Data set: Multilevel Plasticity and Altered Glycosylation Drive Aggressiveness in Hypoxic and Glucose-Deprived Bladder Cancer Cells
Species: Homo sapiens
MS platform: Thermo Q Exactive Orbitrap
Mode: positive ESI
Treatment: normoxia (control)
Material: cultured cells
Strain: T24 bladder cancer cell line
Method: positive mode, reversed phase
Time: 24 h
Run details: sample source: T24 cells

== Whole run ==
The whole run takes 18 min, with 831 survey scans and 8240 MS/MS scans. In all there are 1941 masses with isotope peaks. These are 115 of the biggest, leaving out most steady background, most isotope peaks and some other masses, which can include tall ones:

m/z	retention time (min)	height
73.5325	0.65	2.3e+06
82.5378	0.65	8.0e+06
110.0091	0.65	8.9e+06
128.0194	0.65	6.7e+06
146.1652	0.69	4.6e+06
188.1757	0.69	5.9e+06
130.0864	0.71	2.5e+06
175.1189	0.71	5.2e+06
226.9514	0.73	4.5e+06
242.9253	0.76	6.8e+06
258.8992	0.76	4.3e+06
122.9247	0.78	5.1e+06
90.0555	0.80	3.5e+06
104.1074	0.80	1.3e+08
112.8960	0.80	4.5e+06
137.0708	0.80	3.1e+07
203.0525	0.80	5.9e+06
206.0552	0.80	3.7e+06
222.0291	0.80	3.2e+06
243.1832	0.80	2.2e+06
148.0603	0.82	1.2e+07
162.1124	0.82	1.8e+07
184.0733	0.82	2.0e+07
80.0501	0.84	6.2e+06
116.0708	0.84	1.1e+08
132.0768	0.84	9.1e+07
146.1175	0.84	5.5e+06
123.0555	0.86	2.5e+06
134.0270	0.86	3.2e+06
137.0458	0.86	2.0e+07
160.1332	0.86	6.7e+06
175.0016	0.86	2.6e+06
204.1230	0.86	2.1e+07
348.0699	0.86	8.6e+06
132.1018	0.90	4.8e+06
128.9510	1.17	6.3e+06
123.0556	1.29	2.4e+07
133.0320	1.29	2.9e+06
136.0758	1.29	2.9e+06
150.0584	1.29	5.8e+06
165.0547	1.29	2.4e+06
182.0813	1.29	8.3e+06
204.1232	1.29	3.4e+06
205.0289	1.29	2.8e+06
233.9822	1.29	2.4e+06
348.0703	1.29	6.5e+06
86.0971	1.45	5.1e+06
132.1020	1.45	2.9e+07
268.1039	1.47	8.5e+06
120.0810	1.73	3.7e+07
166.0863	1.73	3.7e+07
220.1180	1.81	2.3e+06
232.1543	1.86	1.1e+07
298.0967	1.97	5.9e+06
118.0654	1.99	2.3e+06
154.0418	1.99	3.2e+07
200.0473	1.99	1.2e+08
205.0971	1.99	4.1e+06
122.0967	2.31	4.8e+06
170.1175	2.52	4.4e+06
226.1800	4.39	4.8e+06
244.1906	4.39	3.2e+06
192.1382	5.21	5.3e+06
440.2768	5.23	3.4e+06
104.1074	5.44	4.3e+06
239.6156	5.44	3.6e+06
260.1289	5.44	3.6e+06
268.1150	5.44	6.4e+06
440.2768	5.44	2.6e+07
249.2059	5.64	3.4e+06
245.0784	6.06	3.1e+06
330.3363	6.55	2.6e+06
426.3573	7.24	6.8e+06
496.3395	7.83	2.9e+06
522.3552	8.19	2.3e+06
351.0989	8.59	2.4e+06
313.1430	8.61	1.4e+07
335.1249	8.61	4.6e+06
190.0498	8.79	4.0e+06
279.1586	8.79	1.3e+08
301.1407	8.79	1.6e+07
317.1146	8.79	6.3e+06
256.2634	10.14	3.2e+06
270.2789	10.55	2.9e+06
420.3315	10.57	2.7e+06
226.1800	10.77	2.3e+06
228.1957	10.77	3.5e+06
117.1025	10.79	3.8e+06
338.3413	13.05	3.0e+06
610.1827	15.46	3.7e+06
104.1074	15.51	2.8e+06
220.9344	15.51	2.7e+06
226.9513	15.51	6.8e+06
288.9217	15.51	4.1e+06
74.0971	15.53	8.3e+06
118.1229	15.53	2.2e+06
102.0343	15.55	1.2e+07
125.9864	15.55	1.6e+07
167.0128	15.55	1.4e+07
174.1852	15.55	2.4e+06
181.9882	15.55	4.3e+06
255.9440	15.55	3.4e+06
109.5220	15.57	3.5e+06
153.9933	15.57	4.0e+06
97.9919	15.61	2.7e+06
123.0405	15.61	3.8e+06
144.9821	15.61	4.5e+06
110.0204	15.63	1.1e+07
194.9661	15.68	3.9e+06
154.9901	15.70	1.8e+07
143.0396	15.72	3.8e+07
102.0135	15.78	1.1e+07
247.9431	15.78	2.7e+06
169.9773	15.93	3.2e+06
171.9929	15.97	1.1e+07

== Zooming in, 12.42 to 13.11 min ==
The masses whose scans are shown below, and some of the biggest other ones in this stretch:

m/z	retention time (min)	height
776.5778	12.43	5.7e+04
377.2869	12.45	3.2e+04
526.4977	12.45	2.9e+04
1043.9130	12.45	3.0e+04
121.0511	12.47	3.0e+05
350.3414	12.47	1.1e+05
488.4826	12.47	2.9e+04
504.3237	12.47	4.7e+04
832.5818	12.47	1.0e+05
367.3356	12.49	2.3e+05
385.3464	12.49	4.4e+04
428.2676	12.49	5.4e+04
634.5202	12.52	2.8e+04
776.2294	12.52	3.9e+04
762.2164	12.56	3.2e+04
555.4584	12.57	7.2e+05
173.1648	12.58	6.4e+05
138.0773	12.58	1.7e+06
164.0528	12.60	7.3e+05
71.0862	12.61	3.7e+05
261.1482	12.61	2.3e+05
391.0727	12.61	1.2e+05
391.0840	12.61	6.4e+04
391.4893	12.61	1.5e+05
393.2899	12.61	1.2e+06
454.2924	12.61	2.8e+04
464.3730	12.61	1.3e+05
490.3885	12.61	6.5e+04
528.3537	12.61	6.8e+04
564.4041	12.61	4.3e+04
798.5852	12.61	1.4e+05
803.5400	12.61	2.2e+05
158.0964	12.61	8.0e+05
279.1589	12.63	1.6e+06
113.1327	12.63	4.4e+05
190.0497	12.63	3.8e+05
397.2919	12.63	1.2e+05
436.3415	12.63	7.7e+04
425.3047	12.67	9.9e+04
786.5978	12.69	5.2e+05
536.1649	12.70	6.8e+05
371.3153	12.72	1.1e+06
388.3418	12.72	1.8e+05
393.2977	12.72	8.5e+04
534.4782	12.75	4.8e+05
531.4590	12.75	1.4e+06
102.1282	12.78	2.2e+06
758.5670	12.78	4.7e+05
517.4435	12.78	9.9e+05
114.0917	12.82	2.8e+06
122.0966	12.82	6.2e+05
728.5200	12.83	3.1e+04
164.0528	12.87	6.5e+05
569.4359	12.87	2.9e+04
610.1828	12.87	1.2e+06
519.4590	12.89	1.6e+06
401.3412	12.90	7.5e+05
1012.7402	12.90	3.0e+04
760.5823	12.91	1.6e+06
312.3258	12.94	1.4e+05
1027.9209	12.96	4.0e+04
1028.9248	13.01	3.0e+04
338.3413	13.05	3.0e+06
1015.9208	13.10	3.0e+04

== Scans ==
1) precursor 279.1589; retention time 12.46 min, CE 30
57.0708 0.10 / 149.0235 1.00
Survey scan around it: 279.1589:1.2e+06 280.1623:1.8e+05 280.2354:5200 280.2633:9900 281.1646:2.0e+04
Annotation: [M+H]+ of C16H22O4; a weak lead is Dibutyl phthalate, CCCCOC(=O)c1ccccc1C(=O)OCCCC or something close to it. (p = 0.68). Class: Benzene and substituted derivatives.
Peaks:
57.0708 = C4H9+
149.0235 = C8H5O3+

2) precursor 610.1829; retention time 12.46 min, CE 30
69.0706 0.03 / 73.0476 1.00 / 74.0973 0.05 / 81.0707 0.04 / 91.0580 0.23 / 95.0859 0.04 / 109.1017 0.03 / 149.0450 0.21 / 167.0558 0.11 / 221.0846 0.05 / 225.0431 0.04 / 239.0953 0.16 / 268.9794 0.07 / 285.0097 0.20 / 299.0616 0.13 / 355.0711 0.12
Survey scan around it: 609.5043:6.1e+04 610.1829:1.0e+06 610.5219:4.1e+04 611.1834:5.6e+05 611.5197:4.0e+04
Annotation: Reads as siloxane background ion. (p = 0.95)

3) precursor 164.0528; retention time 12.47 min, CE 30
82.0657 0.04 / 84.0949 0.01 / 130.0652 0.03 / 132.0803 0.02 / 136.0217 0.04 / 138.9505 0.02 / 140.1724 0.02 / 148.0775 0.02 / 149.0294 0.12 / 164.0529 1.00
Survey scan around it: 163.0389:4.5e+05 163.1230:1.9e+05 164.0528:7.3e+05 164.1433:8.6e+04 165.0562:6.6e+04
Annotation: Ion C9H10NS+, likely [M+H]+ of C9H9NS; structure open. (p = 0.85).
Peaks:
82.0657 = C5H8N+
130.0652 = C9H8N+
132.0803 = C9H10N+
136.0217 = C7H6NS+
149.0294 = C8H7NS+•
164.0529 = C9H10NS+ (precursor)
Possible structures for C9H9NS [M+H]+ (probability):
2-ethyl-1,3-benzothiazole, CCc1nc2ccccc2s1: 0.21
not listed: 0.79

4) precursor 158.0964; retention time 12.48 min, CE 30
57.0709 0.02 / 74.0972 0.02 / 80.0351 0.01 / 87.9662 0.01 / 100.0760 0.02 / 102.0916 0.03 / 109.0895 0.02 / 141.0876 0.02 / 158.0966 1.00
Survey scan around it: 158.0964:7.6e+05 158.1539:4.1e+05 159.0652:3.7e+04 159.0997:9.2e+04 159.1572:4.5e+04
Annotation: Tentative composition C11H12N+. This scan alone may not settle the call.

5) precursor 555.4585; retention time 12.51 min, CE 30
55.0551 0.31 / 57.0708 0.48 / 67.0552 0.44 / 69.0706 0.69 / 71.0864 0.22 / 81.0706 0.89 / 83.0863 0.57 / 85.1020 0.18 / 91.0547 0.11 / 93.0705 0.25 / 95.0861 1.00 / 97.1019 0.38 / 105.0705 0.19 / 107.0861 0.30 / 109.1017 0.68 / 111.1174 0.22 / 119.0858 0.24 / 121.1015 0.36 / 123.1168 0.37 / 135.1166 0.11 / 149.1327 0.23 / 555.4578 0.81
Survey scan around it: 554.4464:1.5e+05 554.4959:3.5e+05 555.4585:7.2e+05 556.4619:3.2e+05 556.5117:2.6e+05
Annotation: Low-mass fragments fit 149.1327 C11H17+, 123.1168 C9H15+, 121.1015 C9H13+, 119.0858 C9H11+, 111.1174 C8H15+, 109.1017 C8H13+, 107.0861 C8H11+, 105.0705 C8H9+, 97.1019 C7H13+, 95.0861 C7H11+, 93.0705 C7H9+, 91.0547 C7H7+, 85.1020 C6H13+, 83.0863 C6H11+, 81.0706 C6H9+, 71.0864 C5H11+, 69.0706 C5H9+, 67.0552 C5H7+, 55.0551 C4H7+.

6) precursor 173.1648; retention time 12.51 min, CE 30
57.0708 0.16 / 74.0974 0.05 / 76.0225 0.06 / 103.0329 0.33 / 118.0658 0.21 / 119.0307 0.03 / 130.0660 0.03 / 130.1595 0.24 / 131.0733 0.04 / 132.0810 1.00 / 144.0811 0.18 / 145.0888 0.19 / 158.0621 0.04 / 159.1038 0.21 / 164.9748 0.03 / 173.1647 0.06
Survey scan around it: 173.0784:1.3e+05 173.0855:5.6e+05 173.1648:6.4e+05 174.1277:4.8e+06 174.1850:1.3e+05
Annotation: Tentative composition C9H21N2O+. The call may need more than this one scan. Much of the strong signal is not assigned to this ion. The spectrum may be mixed.

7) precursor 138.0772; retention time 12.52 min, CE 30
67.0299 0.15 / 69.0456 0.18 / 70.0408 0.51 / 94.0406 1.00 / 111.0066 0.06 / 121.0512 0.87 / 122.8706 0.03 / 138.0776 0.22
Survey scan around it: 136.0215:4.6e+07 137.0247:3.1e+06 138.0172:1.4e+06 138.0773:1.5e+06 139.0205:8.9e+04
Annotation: Ion C5H8N5+, likely [M+H]+ of C5H7N5; structure open. (p = 0.73) The spectrum may be mixed.
Peaks:
67.0299 = C3H3N2+
69.0456 = C3H5N2+
94.0406 = C4H4N3+
121.0512 = C5H5N4+
138.0776 = C5H8N5+ (precursor)

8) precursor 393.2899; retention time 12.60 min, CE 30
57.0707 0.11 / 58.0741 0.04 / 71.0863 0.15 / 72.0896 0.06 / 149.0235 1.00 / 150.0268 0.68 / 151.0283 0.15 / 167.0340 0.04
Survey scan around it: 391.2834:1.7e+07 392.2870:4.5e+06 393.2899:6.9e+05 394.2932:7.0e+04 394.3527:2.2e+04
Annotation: Low-mass fragments fit 71.0863 C5H11+, 57.0707 C4H9+.

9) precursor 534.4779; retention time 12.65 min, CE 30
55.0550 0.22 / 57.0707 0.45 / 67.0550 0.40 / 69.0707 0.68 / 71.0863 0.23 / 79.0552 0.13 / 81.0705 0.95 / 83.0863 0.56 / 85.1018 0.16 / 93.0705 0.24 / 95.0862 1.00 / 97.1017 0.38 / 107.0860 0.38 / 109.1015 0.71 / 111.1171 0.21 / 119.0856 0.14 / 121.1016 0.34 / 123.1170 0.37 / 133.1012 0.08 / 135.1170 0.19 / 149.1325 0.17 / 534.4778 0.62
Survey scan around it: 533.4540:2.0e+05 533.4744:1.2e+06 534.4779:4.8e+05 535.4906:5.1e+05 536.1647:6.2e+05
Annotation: Low-mass fragments fit 149.1325 C11H17+, 135.1170 C10H15+, 133.1012 C10H13+, 123.1170 C9H15+, 121.1016 C9H13+, 119.0856 C9H11+, 111.1171 C8H15+, 109.1015 C8H13+, 107.0860 C8H11+, 97.1017 C7H13+, 95.0862 C7H11+, 93.0705 C7H9+, 85.1018 C6H13+, 83.0863 C6H11+, 81.0705 C6H9+, 79.0552 C6H7+, 71.0863 C5H11+, 69.0707 C5H9+, 67.0550 C5H7+, 57.0707 C4H9+, 55.0550 C4H7+. Tentative formulas, best first: C36H60N3+, score 0.14.

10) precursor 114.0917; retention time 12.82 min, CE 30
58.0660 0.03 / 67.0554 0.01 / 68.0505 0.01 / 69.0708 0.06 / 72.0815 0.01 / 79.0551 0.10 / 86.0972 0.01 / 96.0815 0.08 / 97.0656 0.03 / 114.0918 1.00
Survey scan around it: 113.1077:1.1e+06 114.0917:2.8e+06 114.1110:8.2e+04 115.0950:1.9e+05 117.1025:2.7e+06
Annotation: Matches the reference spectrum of Caprolactam. Formula C6H11NO, ion [M+H]+, structure C1CCCCC(=O)N1. The isomer Cyclohexanone oxime (ON=C1CCCCC1) fits about as well. (Lactams).
Peaks:
67.0554 = C5H7+
68.0505 = C4H6N+
69.0708 = C5H9+
72.0815 = C4H10N+
79.0551 = C6H7+
86.0972 = C5H12N+
96.0815 = C6H10N+
97.0656 = C6H9O+
114.0918 = C6H12NO+ (precursor)

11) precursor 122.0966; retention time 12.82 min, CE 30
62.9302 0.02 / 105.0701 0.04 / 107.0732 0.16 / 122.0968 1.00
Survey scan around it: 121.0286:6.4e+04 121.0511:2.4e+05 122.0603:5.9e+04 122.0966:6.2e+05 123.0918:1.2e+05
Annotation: Ion C8H12N+, likely [M+H]+ of C8H11N; structure open. (p = 0.77).
Peaks:
105.0701 = C8H9+
107.0732 = C7H9N+•
122.0968 = C8H12N+ (precursor)

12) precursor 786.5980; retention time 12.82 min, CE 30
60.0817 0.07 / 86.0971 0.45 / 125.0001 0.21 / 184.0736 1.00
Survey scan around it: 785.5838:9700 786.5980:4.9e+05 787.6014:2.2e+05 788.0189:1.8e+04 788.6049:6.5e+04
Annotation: PC 36:2, C44H84NO8P, [M+H]+; phosphatidylcholine by its class-specific fragments.
Peaks:
60.0817 = C3H10N+
86.0971 = C5H12N+
125.0001 = C2H6O4P+
184.0736 = C5H15NO4P+

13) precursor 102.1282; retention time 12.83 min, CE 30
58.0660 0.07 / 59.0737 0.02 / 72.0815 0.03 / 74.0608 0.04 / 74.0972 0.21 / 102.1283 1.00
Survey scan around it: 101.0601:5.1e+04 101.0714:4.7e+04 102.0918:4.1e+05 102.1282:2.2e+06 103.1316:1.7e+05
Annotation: Likely Triethylamine, CCN(CC)CC (C6H15N, [M+H]+). (p = 0.76). Class: Organonitrogen compounds.
Peaks:
58.0660 = C3H8N+
72.0815 = C4H10N+
74.0972 = C4H12N+
102.1283 = C6H16N+ (precursor)
Possible structures for C6H15N [M+H]+ (probability):
Triethylamine, CCN(CC)CC: 0.76
not listed: 0.24

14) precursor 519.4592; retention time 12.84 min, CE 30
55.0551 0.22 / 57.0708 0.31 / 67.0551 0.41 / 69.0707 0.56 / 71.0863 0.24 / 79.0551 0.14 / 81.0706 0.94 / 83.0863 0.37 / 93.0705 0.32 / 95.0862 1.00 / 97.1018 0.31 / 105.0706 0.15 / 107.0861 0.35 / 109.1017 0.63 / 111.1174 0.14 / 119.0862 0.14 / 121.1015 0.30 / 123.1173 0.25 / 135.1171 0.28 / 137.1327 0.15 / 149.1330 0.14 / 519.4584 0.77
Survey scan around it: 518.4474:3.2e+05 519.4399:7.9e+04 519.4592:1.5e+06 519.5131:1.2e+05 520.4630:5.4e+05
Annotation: Low-mass fragments fit 149.1330 C11H17+, 137.1327 C10H17+, 135.1171 C10H15+, 123.1173 C9H15+, 121.1015 C9H13+, 119.0862 C9H11+, 111.1174 C8H15+, 109.1017 C8H13+, 107.0861 C8H11+, 105.0706 C8H9+, 97.1018 C7H13+, 95.0862 C7H11+, 93.0705 C7H9+, 83.0863 C6H11+, 81.0706 C6H9+, 79.0551 C6H7+, 71.0863 C5H11+, 69.0707 C5H9+, 67.0551 C5H7+, 57.0708 C4H9+, 55.0551 C4H7+. Tentative formulas, best first: C34H63OS+, score 0.42.

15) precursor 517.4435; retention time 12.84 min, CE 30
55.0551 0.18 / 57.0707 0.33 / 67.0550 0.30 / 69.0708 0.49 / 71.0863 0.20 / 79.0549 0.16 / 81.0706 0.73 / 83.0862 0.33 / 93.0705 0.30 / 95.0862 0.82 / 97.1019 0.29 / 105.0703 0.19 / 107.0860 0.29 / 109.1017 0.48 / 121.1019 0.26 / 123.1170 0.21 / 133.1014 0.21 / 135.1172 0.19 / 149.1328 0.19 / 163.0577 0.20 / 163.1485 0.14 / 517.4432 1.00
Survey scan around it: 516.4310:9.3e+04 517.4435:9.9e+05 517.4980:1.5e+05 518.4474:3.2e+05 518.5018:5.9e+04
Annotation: Tentative formulas, best first: C34H61OS+, score 0.52. If right, neutral C34H60OS, [M+H]+. Assuming C34H61OS+: assigned product ions: 163.1485 C12H19+, 163.0577 C10H11S+, 149.1328 C11H17+, 135.1172 C10H15+, 133.1014 C10H13+, 123.1170 C9H15+, 121.1019 C9H13+, 109.1017 C8H13+, 107.0860 C8H11+, 105.0703 C8H9+, 97.1019 C7H13+, 95.0862 C7H11+, 93.0705 C7H9+, 83.0862 C6H11+, 81.0706 C6H9+, 79.0549 C6H7+, 71.0863 C5H11+, 69.0708 C5H9+, 67.0550 C5H7+, 57.0707 C4H9+, 55.0551 C4H7+.

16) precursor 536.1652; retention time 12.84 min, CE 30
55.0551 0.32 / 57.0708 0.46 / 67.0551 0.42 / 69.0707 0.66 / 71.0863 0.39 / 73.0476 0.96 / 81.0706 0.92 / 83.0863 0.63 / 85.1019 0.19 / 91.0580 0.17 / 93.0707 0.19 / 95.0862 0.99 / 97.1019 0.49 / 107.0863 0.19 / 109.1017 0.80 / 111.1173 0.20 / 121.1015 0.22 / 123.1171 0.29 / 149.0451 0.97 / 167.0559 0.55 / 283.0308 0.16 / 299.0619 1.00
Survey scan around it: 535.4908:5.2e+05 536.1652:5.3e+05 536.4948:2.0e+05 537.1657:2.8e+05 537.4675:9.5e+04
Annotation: Reads as siloxane background ion. (p = 0.95) The spectrum may be mixed.

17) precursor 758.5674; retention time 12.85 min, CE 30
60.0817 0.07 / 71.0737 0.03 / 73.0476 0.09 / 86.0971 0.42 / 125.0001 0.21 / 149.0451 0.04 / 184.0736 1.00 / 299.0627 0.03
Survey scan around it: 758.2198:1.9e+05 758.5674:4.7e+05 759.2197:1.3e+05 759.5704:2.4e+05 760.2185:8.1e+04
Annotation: [M+H]+ of PC 34:2, C42H80NO8P (rule-based lipid annotation).
Peaks:
60.0817 = C3H10N+
86.0971 = C5H12N+
125.0001 = C2H6O4P+
149.0451 = C5H9O5+
184.0736 = C5H15NO4P+

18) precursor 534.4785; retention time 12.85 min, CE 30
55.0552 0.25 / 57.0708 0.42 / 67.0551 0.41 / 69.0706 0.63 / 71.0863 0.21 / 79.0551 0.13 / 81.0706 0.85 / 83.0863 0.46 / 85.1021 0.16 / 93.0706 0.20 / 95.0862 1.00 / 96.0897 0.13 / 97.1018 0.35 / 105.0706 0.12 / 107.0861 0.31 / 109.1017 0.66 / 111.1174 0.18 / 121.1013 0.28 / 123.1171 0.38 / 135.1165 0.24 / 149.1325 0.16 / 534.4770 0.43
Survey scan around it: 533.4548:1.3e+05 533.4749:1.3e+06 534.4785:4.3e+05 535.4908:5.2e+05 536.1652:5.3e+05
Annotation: Low-mass fragments fit 149.1325 C11H17+, 123.1171 C9H15+, 121.1013 C9H13+, 111.1174 C8H15+, 109.1017 C8H13+, 107.0861 C8H11+, 105.0706 C8H9+, 97.1018 C7H13+, 95.0862 C7H11+, 93.0706 C7H9+, 85.1021 C6H13+, 83.0863 C6H11+, 81.0706 C6H9+, 79.0551 C6H7+, 71.0863 C5H11+, 69.0706 C5H9+, 67.0551 C5H7+, 57.0708 C4H9+, 55.0552 C4H7+. Tentative formulas, best first: C36H60N3+, score 0.12.

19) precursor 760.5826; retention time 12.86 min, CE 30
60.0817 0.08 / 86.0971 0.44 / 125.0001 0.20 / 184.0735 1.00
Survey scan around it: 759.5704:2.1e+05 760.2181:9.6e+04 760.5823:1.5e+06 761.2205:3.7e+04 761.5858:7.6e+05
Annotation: Lipid: PC 34:1 (C42H82NO8P, [M+H]+). Sum composition; the individual chains are not resolved.
Peaks:
60.0817 = C3H10N+
86.0971 = C5H12N+
125.0001 = C2H6O4P+
184.0735 = C5H15NO4P+

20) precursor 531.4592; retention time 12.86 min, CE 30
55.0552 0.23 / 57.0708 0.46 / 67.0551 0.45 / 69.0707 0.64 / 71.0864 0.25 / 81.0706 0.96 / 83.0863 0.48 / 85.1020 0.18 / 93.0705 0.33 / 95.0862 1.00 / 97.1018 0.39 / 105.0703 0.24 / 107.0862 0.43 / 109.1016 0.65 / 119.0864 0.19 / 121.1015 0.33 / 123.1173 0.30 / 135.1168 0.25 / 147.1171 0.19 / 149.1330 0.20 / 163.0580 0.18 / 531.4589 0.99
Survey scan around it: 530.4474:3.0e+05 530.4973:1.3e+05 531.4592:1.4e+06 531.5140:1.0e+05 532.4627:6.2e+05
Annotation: Low-mass fragments fit 149.1330 C11H17+, 147.1171 C11H15+, 135.1168 C10H15+, 123.1173 C9H15+, 121.1015 C9H13+, 119.0864 C9H11+, 109.1016 C8H13+, 107.0862 C8H11+, 105.0703 C8H9+, 97.1018 C7H13+, 95.0862 C7H11+, 93.0705 C7H9+, 85.1020 C6H13+, 83.0863 C6H11+, 81.0706 C6H9+, 71.0864 C5H11+, 69.0707 C5H9+, 67.0551 C5H7+, 57.0708 C4H9+.

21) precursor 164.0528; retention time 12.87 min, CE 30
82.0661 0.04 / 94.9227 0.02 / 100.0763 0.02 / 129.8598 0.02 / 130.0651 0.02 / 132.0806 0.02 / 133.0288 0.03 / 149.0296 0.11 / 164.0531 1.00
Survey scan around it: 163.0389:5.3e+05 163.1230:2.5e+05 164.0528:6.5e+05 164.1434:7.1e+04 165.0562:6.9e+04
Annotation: The ion is C9H10NS+. (p = 0.99).
Peaks:
82.0661 = C5H8N+
130.0651 = C9H8N+
132.0806 = C9H10N+
149.0296 = C8H7NS+•
164.0531 = C9H10NS+ (precursor)

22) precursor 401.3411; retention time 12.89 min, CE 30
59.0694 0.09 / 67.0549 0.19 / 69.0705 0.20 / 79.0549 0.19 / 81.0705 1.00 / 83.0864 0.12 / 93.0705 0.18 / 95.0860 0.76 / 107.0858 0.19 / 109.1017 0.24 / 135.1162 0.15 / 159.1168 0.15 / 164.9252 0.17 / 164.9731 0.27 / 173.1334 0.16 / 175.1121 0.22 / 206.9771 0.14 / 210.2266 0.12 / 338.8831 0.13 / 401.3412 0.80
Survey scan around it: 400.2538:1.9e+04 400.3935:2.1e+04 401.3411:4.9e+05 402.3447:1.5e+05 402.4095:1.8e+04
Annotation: The ion is C27H45O2+. (p = 1.00). Class: Steroids and steroid derivatives.
Peaks:
67.0549 = C5H7+
69.0705 = C5H9+
79.0549 = C6H7+
81.0705 = C6H9+
83.0864 = C6H11+
93.0705 = C7H9+
95.0860 = C7H11+
107.0858 = C8H11+
109.1017 = C8H13+
159.1168 = C12H15+
173.1334 = C13H17+
175.1121 = C12H15O+
401.3412 = C27H45O2+ (precursor)

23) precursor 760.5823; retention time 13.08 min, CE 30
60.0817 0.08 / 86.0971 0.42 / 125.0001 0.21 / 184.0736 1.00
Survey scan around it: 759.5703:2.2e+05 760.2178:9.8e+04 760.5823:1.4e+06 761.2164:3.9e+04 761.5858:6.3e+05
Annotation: [M+H]+ of PC 34:1, C42H82NO8P (rule-based lipid annotation).
Peaks:
60.0817 = C3H10N+
86.0971 = C5H12N+
125.0001 = C2H6O4P+
184.0736 = C5H15NO4P+

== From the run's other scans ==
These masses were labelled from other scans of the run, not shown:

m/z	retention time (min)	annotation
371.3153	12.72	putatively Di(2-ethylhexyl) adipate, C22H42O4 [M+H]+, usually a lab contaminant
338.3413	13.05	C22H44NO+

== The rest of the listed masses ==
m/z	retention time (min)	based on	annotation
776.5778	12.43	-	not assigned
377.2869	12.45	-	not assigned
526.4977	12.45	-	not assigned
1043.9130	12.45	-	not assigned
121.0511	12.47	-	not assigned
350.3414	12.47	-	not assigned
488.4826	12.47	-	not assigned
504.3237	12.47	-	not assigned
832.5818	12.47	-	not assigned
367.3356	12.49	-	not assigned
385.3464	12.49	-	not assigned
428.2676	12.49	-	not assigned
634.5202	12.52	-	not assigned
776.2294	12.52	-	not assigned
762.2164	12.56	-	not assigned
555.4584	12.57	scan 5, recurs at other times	not assigned (perhaps background, or a peak's tail)
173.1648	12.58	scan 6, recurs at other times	tentatively C9H21N2O+ (the spectrum may be mixed) (perhaps background, or a peak's tail)
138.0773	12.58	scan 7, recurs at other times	probably C5H7N5 [M+H]+ (the spectrum may be mixed) (perhaps background, or a peak's tail)
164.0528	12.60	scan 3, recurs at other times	probably C9H9NS [M+H]+ (perhaps background, or a peak's tail)
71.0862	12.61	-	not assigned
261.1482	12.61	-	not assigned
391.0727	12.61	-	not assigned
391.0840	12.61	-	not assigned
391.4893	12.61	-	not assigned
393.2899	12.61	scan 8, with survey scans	probably an isotope peak of 391.2834
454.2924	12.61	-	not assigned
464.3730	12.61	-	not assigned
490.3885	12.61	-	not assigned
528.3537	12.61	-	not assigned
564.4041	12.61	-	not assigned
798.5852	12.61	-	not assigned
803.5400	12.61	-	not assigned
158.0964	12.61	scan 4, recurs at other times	tentatively C11H12N+ (perhaps background, or a peak's tail)
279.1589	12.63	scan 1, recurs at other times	tentatively Dibutyl phthalate or an isomer, C16H22O4 [M+H]+, usually a lab contaminant (perhaps background, or a peak's tail)
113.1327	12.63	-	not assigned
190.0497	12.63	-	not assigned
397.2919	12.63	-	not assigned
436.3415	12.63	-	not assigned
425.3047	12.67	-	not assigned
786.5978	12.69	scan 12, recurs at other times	PC 36:2, C44H84NO8P [M+H]+ (perhaps background, or a peak's tail)
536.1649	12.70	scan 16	probably a siloxane background ion
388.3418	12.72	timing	probably [M+NH4]+ of the molecule that gives 371.3153 (putatively Di(2-ethylhexyl) adipate), usually a lab contaminant
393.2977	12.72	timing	probably [M+Na]+ of the molecule that gives 371.3153 (putatively Di(2-ethylhexyl) adipate), usually a lab contaminant
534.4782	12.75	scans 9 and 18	not assigned
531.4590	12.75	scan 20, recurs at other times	not assigned (perhaps background, or a peak's tail)
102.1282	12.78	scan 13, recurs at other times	likely Triethylamine, C6H15N [M+H]+, usually a lab contaminant (perhaps background, or a peak's tail)
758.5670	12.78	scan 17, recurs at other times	PC 34:2, C42H80NO8P [M+H]+ (perhaps background, or a peak's tail)
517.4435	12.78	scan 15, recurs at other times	not assigned (perhaps background, or a peak's tail)
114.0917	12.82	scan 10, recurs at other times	putatively Caprolactam or an isomer, C6H11NO [M+H]+, usually a lab contaminant (perhaps background, or a peak's tail)
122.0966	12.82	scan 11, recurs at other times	probably C8H11N [M+H]+ (perhaps background, or a peak's tail)
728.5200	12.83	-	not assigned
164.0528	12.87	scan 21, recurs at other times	C9H10NS+ (perhaps background, or a peak's tail)
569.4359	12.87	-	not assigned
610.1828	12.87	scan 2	probably a siloxane background ion
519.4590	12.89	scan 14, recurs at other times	not assigned (perhaps background, or a peak's tail)
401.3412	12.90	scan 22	C27H45O2+
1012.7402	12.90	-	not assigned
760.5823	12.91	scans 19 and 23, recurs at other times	PC 34:1, C42H82NO8P [M+H]+ (perhaps background, or a peak's tail)
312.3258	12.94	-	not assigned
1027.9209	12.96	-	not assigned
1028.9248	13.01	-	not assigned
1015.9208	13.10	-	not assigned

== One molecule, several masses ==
- At 12.72 min, 3 masses probably come from one molecule, putatively Di(2-ethylhexyl) adipate (C22H42O4), usually a lab contaminant: 371.3153 [M+H]+, 393.2977 [M+Na]+ and 388.3418 [M+NH4]+.